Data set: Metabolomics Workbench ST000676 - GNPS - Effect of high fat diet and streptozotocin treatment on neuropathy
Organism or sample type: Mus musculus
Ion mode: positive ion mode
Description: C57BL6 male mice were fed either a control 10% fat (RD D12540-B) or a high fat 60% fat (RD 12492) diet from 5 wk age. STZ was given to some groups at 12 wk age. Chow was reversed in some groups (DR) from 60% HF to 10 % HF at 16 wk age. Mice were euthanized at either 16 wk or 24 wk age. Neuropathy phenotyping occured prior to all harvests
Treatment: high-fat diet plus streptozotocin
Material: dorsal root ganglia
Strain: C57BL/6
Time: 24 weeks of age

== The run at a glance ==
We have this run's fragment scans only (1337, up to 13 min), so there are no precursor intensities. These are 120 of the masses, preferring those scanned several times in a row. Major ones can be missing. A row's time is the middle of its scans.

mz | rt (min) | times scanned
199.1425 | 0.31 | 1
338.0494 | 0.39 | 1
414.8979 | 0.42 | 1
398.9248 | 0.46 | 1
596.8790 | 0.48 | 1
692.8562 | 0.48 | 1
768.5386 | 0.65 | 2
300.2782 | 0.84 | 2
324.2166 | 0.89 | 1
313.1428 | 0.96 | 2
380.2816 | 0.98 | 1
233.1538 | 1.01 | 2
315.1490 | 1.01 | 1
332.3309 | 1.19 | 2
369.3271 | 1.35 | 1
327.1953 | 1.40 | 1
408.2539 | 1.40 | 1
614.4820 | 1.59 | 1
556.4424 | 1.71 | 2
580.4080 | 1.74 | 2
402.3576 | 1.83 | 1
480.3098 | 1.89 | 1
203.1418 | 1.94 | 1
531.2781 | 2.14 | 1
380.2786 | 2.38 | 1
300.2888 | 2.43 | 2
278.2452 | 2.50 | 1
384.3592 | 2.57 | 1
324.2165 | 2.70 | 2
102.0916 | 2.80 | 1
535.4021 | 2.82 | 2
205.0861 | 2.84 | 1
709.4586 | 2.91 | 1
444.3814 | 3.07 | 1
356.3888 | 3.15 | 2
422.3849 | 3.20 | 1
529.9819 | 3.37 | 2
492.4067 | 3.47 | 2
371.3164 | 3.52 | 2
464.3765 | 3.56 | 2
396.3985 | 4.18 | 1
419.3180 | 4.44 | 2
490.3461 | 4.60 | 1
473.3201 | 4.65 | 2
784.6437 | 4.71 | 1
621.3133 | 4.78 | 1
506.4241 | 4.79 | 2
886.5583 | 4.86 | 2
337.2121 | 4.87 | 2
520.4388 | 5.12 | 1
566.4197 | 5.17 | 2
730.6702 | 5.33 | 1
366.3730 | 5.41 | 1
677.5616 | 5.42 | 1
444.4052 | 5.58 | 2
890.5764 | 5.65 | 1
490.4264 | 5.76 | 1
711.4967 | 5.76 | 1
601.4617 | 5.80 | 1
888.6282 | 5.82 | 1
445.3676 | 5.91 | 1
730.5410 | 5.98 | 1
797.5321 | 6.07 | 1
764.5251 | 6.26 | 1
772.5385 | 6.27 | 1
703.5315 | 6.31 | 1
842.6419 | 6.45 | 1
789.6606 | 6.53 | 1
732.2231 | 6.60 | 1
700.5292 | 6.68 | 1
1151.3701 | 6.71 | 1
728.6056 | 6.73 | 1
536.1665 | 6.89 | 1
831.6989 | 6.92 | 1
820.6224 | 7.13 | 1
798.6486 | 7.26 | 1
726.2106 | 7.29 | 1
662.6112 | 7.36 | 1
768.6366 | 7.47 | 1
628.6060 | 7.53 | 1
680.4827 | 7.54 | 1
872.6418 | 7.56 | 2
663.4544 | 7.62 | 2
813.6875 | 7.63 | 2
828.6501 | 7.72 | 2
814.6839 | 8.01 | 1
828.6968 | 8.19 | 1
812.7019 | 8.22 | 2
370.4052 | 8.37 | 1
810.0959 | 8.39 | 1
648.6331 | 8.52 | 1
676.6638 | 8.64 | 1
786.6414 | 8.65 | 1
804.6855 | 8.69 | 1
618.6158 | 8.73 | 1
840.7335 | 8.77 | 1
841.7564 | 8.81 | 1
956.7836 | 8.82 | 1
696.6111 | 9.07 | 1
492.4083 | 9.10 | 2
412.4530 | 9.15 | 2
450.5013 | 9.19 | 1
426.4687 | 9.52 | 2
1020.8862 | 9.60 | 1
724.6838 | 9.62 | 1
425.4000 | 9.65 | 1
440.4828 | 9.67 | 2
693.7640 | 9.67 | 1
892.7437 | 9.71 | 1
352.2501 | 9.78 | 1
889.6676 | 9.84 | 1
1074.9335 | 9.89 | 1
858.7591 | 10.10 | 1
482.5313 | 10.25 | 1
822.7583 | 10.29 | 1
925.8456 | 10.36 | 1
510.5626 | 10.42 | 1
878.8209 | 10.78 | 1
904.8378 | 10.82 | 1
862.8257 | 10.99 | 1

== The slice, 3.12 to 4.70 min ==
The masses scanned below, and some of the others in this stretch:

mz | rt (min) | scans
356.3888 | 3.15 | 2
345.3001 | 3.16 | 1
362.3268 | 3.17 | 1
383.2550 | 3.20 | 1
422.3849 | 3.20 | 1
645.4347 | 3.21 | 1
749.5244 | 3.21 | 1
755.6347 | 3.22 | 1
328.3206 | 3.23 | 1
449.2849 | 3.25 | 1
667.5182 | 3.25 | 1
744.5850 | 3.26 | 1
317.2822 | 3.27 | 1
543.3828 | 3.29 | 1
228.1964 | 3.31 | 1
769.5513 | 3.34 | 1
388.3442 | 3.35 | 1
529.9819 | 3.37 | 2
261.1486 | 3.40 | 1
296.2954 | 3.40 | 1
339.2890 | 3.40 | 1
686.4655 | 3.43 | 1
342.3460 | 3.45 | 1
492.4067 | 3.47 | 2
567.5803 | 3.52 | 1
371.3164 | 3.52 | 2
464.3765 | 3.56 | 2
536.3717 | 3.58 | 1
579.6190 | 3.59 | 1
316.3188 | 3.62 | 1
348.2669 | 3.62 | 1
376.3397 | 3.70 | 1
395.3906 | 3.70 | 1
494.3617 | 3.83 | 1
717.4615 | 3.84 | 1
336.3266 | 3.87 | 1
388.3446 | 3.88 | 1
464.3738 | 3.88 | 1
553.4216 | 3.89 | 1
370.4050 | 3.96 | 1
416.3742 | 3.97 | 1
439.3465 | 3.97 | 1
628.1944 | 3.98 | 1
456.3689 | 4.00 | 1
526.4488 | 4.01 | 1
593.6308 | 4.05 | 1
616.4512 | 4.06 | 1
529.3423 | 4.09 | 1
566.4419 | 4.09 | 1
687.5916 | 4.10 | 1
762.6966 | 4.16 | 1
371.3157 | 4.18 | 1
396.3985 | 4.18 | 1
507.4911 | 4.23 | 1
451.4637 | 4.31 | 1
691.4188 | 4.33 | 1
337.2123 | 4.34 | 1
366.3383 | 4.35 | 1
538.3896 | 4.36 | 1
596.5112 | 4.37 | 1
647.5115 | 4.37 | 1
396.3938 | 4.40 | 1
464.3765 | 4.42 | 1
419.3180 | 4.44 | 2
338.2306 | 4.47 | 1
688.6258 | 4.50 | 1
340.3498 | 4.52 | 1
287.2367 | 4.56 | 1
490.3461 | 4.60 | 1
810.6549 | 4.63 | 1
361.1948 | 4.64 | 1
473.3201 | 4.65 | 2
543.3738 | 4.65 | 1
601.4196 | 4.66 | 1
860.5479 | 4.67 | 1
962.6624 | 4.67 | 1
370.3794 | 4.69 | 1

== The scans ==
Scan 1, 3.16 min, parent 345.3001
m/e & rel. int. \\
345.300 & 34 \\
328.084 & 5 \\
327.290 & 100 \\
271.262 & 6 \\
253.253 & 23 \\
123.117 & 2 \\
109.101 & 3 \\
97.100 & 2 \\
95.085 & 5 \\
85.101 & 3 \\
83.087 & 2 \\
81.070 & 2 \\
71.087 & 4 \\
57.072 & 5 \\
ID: Composition C20H41O4+; not identified further. (p = 1.00).
Assigned peaks: 71.087 = C5H11+ | 95.085 = C7H11+ | 253.253 = C17H33O+ (loss of C3H8O3) | 271.262 = C17H35O2+ (loss of C3H6O2) | 327.290 = C20H39O3+ (loss of H2O) | 345.300 = C20H41O4+ (precursor)

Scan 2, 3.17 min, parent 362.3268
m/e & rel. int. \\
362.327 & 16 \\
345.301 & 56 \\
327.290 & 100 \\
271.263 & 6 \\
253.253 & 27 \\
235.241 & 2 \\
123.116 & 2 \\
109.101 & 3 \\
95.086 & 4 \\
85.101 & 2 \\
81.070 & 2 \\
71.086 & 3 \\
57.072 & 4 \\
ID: Likely the lipid MG 17:0 (C20H40O4, [M+NH4]+). (p = 0.83).
Assigned peaks: 253.253 = C17H33O+ | 271.263 = C17H35O2+ (loss of C3H9NO2) | 327.290 = C20H39O3+ (loss of H2O + NH3) | 345.301 = C20H41O4+ (loss of NH3) | 362.327 = C20H44NO4+ (precursor)

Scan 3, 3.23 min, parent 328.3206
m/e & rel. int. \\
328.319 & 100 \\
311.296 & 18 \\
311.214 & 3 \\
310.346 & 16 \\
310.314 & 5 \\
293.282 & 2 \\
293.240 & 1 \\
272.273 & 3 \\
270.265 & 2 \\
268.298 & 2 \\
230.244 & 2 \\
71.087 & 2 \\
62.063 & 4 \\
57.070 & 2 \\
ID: Composition C20H42NO2+; not identified further.

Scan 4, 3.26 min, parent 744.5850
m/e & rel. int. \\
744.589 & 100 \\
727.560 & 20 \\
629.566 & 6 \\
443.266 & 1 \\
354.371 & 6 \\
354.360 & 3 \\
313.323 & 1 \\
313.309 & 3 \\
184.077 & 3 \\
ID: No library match. Candidate ion formulas, none certain: C44H78N3O6+, score 0.13.

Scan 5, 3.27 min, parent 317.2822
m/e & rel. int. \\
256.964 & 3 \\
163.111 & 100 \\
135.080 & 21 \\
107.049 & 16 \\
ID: Composition C20H38NaO+; not identified further. Another ion of the same compound would help confirm this.

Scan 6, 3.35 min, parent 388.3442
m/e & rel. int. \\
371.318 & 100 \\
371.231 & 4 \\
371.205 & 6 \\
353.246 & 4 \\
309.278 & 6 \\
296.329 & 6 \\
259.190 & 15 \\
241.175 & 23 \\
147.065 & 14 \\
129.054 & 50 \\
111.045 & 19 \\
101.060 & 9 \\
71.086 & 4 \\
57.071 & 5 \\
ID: Composition C22H46NO4+; not identified further. (p = 1.00). Likely class: Fatty Acyls.
Assigned peaks: 57.071 = C4H9+ | 101.060 = C5H9O2+ | 111.045 = C6H7O2+ | 129.054 = C6H9O3+ | 147.065 = C6H11O4+ | 259.190 = C14H27O4+ | 296.329 = C20H42N+ (loss of C2H4O4) | 309.278 = C20H37O2+ | 371.318 = C22H43O4+ (loss of NH3)

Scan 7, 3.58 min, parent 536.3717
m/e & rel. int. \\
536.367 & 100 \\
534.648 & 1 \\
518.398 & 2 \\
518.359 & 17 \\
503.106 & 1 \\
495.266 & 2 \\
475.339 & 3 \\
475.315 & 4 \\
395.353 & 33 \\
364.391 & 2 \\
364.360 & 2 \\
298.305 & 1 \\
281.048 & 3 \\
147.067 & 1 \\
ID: Level 3: LPE 22:1 | C27H54NO7P | [M+H]+.
Assigned peaks: 364.360 = C24H46NO+ | 395.353 = C25H47O3+ | 475.315 = C25H48O6P+ (loss of C2H7NO) | 518.359 = C27H53NO6P+ (loss of H2O) | 536.367 = C27H55NO7P+ (precursor)

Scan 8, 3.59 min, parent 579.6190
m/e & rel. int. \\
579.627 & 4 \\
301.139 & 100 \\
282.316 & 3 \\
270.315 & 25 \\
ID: Tentative composition C38H79N2O+. Much of the strong signal is not assigned to this ion.

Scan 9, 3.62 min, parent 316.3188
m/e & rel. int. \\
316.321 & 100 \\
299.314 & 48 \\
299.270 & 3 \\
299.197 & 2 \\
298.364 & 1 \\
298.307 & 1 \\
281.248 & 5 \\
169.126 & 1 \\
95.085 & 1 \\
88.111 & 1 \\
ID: Tentative composition C19H42NO2+.

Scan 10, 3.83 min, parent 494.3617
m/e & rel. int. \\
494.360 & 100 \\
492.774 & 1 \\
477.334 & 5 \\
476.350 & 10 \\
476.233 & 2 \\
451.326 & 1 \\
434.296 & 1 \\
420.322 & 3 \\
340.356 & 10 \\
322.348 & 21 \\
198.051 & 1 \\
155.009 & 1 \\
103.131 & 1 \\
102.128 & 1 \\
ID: Tentative: LPE O-20:1 (C25H52NO6P, [M+H]+).
Assigned peaks: 322.348 = C22H44N+ | 494.360 = C25H53NO6P+ (precursor)

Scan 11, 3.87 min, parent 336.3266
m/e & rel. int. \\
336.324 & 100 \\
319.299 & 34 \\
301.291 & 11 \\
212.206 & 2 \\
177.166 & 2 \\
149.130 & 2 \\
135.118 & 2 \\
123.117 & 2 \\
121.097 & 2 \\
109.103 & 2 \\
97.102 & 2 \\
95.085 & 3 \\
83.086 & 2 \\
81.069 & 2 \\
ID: Composition C22H42NO+; not identified further. (p = 0.99).
Assigned peaks: 81.069 = C6H9+ | 83.086 = C6H11+ | 95.085 = C7H11+ | 97.102 = C7H13+ | 123.117 = C9H15+ | 301.291 = C22H37+ (loss of H2O + NH3) | 319.299 = C22H39O+ (loss of NH3) | 336.324 = C22H42NO+ (precursor)

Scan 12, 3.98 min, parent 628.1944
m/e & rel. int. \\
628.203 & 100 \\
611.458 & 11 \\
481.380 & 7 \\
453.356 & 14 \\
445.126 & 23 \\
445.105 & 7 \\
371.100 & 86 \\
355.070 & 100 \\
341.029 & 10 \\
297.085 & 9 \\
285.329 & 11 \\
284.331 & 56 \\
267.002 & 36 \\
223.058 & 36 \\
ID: Likely siloxane background ion. This scan alone may not settle the call. (p = 0.93)

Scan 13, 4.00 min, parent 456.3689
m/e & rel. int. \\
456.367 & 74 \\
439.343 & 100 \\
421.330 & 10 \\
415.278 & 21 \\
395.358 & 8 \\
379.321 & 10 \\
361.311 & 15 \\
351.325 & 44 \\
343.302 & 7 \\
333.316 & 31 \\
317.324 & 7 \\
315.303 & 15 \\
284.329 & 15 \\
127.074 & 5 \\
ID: Likely formula C26H46O5 ([M+NH4]+, ion C26H50NO5+). (p = 0.88).
Possible structures for C26H46O5 [M+NH4]+ (probability): CCCCCCCCCCCCCCCCCC=C1CC(CO)(COC(C)=O)OC1=O 0.23 | something else 0.77
Assigned peaks: 284.329 = C19H42N+ | 315.303 = C23H39+ | 333.316 = C23H41O+ | 343.302 = C24H39O+ | 351.325 = C23H43O2+ | 361.311 = C24H41O2+ | 379.321 = C24H43O3+ (loss of C2H7NO2) | 421.330 = C26H45O4+ (loss of H2O + NH3) | 439.343 = C26H47O5+ (loss of NH3) | 456.367 = C26H50NO5+ (precursor)

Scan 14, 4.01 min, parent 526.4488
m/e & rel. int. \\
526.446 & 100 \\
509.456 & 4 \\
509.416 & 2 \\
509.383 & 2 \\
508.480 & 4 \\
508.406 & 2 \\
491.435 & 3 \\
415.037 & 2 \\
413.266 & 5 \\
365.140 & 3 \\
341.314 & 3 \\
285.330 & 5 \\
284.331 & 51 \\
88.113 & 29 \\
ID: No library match. Candidate ion formulas, none certain: C31H60NO5+, score 0.34. Fragments with one fitting formula: 88.113 C5H14N+.

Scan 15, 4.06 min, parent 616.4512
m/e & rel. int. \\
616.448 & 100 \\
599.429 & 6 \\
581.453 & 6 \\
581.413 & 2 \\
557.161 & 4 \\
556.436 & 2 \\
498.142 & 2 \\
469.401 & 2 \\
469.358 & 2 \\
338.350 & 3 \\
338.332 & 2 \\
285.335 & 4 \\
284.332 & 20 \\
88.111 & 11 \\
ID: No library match. Candidate ion formulas, none certain: C32H62N3O8+, score 0.16. Fragments with one fitting formula: 88.111 C5H14N+.

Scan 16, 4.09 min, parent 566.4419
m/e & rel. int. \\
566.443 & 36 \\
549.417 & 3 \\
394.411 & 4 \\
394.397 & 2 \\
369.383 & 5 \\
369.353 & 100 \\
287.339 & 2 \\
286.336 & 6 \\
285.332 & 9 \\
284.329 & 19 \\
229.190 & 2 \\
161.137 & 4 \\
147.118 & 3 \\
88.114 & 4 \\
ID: Tentatively cholesteryl galactoside, CC(C)CCCC(C)C1CCC2C3CC=C4CC(OC5OC(CO)C(O)C(O)C5O)CCC4(C)C3CCC12C or a related isomer (C33H56O6, [M+NH4]+). (p = 0.58). Likely class: Steroids and steroid derivatives. This scan alone may not settle the call.
Assigned peaks: 369.353 = C27H45+ | 566.443 = C33H60NO6+ (precursor)

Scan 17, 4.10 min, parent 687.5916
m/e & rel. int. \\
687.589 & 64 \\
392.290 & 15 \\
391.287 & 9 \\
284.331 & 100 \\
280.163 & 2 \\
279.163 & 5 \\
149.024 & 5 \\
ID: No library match. Candidate ion formulas, none certain: C39H79N2O7+, score 0.17.

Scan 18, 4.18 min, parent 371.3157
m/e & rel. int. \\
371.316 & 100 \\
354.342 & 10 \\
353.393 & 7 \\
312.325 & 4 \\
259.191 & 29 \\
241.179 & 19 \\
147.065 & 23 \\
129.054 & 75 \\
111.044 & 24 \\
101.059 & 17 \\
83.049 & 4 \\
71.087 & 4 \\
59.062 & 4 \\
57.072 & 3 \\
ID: Putatively Di(2-ethylhexyl) adipate (C22H42O4, [M+H]+): CCCCC(CC)COC(=O)CCCCC(=O)OCC(CC)CCCC. (Lipids and lipid-like molecules / Fatty Acyls).
Assigned peaks: 71.087 = C5H11+ | 83.049 = C5H7O+ | 101.059 = C5H9O2+ | 111.044 = C6H7O2+ | 129.054 = C6H9O3+ | 147.065 = C6H11O4+ | 241.179 = C14H25O3+ (piece *C(=O)CCCCC(=O)OCC(CC)CCCC) | 259.191 = C14H27O4+ (piece *OC(=O)CCCCC(=O)OCC(CC)CCCC) | 371.316 = C22H43O4+ (precursor)

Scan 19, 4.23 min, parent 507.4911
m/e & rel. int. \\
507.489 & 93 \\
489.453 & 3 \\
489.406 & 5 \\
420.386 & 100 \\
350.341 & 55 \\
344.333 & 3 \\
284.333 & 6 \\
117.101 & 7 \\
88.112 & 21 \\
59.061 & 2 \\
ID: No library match. Candidate ion formulas, none certain: C32H63N2O2+, score 0.64. Top candidate: [M+H]+ of C32H62N2O2. If C32H63N2O2+: fragment formulas: 420.386 C27H50NO2+, 350.341 C23H44NO+, 284.333 C19H42N+, 88.112 C5H14N+.

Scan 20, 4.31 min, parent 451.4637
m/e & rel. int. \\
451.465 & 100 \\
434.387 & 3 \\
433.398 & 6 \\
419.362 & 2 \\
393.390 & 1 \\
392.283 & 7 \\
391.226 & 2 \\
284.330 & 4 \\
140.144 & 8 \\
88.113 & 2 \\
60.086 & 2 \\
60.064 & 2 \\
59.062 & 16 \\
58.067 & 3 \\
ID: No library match. No confident formula. Fragments with one fitting formula: 140.144 C9H18N+, 88.113 C5H14N+.

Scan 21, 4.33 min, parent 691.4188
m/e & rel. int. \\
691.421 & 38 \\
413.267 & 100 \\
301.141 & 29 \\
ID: Tentative composition C40H60NaO8+. This scan alone may not settle the call. (p = 0.87)

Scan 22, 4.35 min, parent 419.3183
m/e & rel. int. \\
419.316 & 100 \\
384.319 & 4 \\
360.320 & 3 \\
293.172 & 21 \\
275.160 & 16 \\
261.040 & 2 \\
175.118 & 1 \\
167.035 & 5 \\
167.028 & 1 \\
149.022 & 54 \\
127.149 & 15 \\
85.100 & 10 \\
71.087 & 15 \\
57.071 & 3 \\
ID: Likely formula C26H42O4 ([M+H]+, ion C26H43O4+). This scan alone may not settle the call. (p = 0.76).
Possible structures for C26H42O4 [M+H]+ (probability): Diisononyl phthalate, CC(C)CCCCCCOC(=O)c1ccccc1C(=O)OCCCCCCC(C)C 0.12 | 2-(15-methylheptadecoxycarbonyl)benzoic acid, CCC(C)CCCCCCCCCCCCCCOC(=O)c1ccccc1C(=O)O 0.11 | 2-(16-methylheptadecoxycarbonyl)benzoic acid, CC(C)CCCCCCCCCCCCCCCOC(=O)c1ccccc1C(=O)O 0.08 | bis(4,5-dimethylheptyl) benzene-1,2-dicarboxylate, CCC(C)C(C)CCCOC(=O)c1ccccc1C(=O)OCCCC(C)C(C)CC 0.06 | CCCCCCCCCCCCOC(=O)c1ccccc1C(=O)OC(C)C(C)(C)C 0.04 | something else 0.59
Assigned peaks: 85.100 = C6H13+ | 127.149 = C9H19+ | 149.022 = C8H5O3+ | 167.035 = C8H7O4+ | 419.316 = C26H43O4+ (precursor)

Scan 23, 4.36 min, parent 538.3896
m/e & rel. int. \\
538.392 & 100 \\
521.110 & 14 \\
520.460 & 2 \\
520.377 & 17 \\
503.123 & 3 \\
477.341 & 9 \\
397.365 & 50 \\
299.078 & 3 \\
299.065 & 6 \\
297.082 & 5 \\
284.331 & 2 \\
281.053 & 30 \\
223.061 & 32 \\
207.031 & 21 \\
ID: Level 3: LPE 22:0 | C27H56NO7P | [M+H]+.
Assigned peaks: 284.331 = C19H42N+ | 397.365 = C25H49O3+ | 520.377 = C27H55NO6P+ (loss of H2O) | 538.392 = C27H57NO7P+ (precursor)

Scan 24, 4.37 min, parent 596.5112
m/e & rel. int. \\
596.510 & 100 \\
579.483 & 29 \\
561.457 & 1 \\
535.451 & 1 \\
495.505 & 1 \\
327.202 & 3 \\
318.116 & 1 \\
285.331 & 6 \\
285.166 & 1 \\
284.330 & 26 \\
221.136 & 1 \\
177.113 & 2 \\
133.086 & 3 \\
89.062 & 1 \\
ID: Tentative composition C32H70NO8+. (p = 0.80). Likely class: Organooxygen compounds.
Assigned peaks: 284.330 = C19H42N+ | 327.202 = C14H31O8+ | 579.483 = C32H67O8+ (loss of NH3) | 596.510 = C32H70NO8+ (precursor)

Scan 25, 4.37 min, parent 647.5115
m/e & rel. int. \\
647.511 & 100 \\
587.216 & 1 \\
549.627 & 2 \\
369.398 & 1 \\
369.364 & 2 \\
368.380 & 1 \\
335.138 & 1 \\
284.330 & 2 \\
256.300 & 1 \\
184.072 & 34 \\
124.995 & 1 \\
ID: [M+H]+ of SM 30:1;O2, C35H71N2O6P (rule-based lipid annotation).
Assigned peaks: 184.072 = C5H15NO4P+ | 284.330 = C19H42N+ | 647.511 = C35H72N2O6P+ (precursor)

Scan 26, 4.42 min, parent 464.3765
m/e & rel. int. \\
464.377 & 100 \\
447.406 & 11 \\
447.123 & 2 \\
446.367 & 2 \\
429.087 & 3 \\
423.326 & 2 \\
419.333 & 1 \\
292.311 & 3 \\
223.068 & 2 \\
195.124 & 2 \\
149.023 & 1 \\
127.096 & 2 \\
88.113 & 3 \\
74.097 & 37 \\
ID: Tentative composition C28H50NO4+. (p = 0.73). Likely class: Steroids and steroid derivatives. This scan alone may not settle the call.
Assigned peaks: 74.097 = C4H12N+ | 88.113 = C5H14N+ | 464.377 = C28H50NO4+ (precursor)

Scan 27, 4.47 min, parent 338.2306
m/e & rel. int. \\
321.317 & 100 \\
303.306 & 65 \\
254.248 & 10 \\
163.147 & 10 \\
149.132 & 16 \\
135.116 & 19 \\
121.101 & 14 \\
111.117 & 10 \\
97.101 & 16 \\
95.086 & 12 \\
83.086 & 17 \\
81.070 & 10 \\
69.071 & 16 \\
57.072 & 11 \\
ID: Likely formula C17H33NO4 ([M+Na]+, ion C17H33NNaO4+).

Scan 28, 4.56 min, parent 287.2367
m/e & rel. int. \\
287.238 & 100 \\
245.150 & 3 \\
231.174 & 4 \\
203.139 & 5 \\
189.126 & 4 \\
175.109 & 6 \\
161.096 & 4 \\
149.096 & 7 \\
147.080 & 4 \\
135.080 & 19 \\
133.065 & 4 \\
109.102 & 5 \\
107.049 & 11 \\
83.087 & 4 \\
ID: Likely formula C20H30O ([M+H]+, ion C20H31O+). (p = 0.86).
Assigned peaks: 107.049 = C7H7O+ | 109.102 = C8H13+ | 133.065 = C9H9O+ | 135.080 = C9H11O+ | 147.080 = C10H11O+ | 149.096 = C10H13O+ | 161.096 = C11H13O+ | 189.126 = C13H17O+ (loss of C7H14) | 231.174 = C16H23O+ (loss of C4H8) | 287.238 = C20H31O+ (precursor)

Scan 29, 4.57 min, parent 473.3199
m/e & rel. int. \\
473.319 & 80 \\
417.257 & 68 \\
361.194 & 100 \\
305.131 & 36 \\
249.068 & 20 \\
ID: Tentative composition C29H46O3P+. (p = 0.72). Likely class: Benzene and substituted derivatives.
Assigned peaks: 305.131 = C17H22O3P+ | 361.194 = C21H30O3P+ | 417.257 = C25H38O3P+ (loss of C4H8) | 473.319 = C29H46O3P+ (precursor)

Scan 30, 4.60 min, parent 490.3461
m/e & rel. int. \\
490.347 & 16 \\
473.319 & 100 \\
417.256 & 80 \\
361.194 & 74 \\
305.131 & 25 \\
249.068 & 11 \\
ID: Tentative composition C29H49NO3P+. (p = 0.78). Likely class: Benzene and substituted derivatives.
Assigned peaks: 249.068 = C13H14O3P+ | 305.131 = C17H22O3P+ | 361.194 = C21H30O3P+ | 417.256 = C25H38O3P+ (loss of C4H11N) | 473.319 = C29H46O3P+ (loss of NH3) | 490.347 = C29H49NO3P+ (precursor)

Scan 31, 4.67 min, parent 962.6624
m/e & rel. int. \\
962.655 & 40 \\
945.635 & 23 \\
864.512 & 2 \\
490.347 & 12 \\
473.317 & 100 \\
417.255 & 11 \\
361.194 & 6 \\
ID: Tentative composition C58H94NO6P2+. Another ion of the same compound would help confirm this. (p = 0.67).
Assigned peaks: 945.635 = C58H91O6P2+ (loss of NH3) | 962.655 = C58H94NO6P2+ (precursor)

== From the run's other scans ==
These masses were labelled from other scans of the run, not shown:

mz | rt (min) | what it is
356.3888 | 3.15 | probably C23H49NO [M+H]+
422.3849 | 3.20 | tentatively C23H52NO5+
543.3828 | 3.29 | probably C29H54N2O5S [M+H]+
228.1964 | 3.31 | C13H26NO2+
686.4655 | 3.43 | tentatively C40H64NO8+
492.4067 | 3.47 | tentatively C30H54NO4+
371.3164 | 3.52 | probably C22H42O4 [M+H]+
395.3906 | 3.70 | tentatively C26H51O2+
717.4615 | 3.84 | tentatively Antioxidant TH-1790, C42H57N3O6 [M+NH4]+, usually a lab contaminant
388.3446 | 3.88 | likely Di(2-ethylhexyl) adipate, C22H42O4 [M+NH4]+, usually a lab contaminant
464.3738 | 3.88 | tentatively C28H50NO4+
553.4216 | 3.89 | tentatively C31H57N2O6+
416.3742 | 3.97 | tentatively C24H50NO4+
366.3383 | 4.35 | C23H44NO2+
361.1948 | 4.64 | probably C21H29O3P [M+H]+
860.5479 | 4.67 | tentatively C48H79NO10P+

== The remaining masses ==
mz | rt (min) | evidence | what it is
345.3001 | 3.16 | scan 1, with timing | probably [M+H]+ of the molecule that gives 362.3268 (likely MG 17:0)
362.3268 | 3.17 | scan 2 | likely MG 17:0, C20H40O4 [M+NH4]+
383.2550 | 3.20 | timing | probably [M+K]+ of the molecule that gives 362.3268 (likely MG 17:0)
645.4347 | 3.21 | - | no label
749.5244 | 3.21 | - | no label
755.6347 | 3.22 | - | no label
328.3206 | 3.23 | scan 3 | probably C20H42NO2+
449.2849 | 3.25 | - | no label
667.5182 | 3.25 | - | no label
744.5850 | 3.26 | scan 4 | no label
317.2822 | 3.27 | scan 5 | probably C20H38NaO+
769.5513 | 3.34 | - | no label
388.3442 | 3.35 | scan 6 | C22H46NO4+
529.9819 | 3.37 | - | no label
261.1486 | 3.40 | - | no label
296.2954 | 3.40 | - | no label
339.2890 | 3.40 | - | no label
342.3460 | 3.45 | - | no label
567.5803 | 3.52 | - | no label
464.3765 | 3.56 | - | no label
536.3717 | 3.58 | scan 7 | LPE 22:1, C27H54NO7P [M+H]+
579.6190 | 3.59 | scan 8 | tentatively C38H79N2O+ (the spectrum may be mixed)
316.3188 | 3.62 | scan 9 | tentatively C19H42NO2+
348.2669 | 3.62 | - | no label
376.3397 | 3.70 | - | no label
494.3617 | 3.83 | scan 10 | tentatively LPE O-20:1 or an isomer, C25H52NO6P [M+H]+
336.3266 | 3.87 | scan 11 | C22H42NO+
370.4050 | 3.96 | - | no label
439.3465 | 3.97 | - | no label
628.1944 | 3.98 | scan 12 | probably a siloxane background ion
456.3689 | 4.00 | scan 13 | probably C26H46O5 [M+NH4]+
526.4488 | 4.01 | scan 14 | no label
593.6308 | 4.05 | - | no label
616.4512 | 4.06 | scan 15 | no label
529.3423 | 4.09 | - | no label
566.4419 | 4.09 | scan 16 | tentatively cholesteryl galactoside or an isomer, C33H56O6 [M+NH4]+
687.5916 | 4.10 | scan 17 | no label
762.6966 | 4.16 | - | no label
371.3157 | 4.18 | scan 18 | putatively Di(2-ethylhexyl) adipate, C22H42O4 [M+H]+, usually a lab contaminant
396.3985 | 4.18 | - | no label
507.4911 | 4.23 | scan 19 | no label
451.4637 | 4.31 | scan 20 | no label
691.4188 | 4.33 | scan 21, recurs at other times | tentatively C40H60NaO8+ (perhaps background, or a peak's tail)
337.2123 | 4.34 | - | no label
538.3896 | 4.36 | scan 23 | LPE 22:0, C27H56NO7P [M+H]+
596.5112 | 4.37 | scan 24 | tentatively C32H70NO8+
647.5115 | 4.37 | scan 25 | SM 30:1;O2, C35H71N2O6P [M+H]+
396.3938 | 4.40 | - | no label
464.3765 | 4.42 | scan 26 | tentatively C28H50NO4+
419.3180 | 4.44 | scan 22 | probably C26H42O4 [M+H]+
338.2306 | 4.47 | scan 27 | probably C17H33NO4 [M+Na]+
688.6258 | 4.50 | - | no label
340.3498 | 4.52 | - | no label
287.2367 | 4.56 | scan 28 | probably C20H30O [M+H]+
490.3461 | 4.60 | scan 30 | tentatively C29H49NO3P+
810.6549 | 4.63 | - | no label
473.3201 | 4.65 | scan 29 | tentatively C29H46O3P+
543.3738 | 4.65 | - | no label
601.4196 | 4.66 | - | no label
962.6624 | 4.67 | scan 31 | tentatively C58H94NO6P2+
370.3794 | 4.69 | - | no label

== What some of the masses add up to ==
- At 3.17 min, 3 masses probably come from one molecule, likely MG 17:0 (C20H40O4): 362.3268 [M+NH4]+, 345.3001 [M+H]+ and 383.2550 [M+K]+.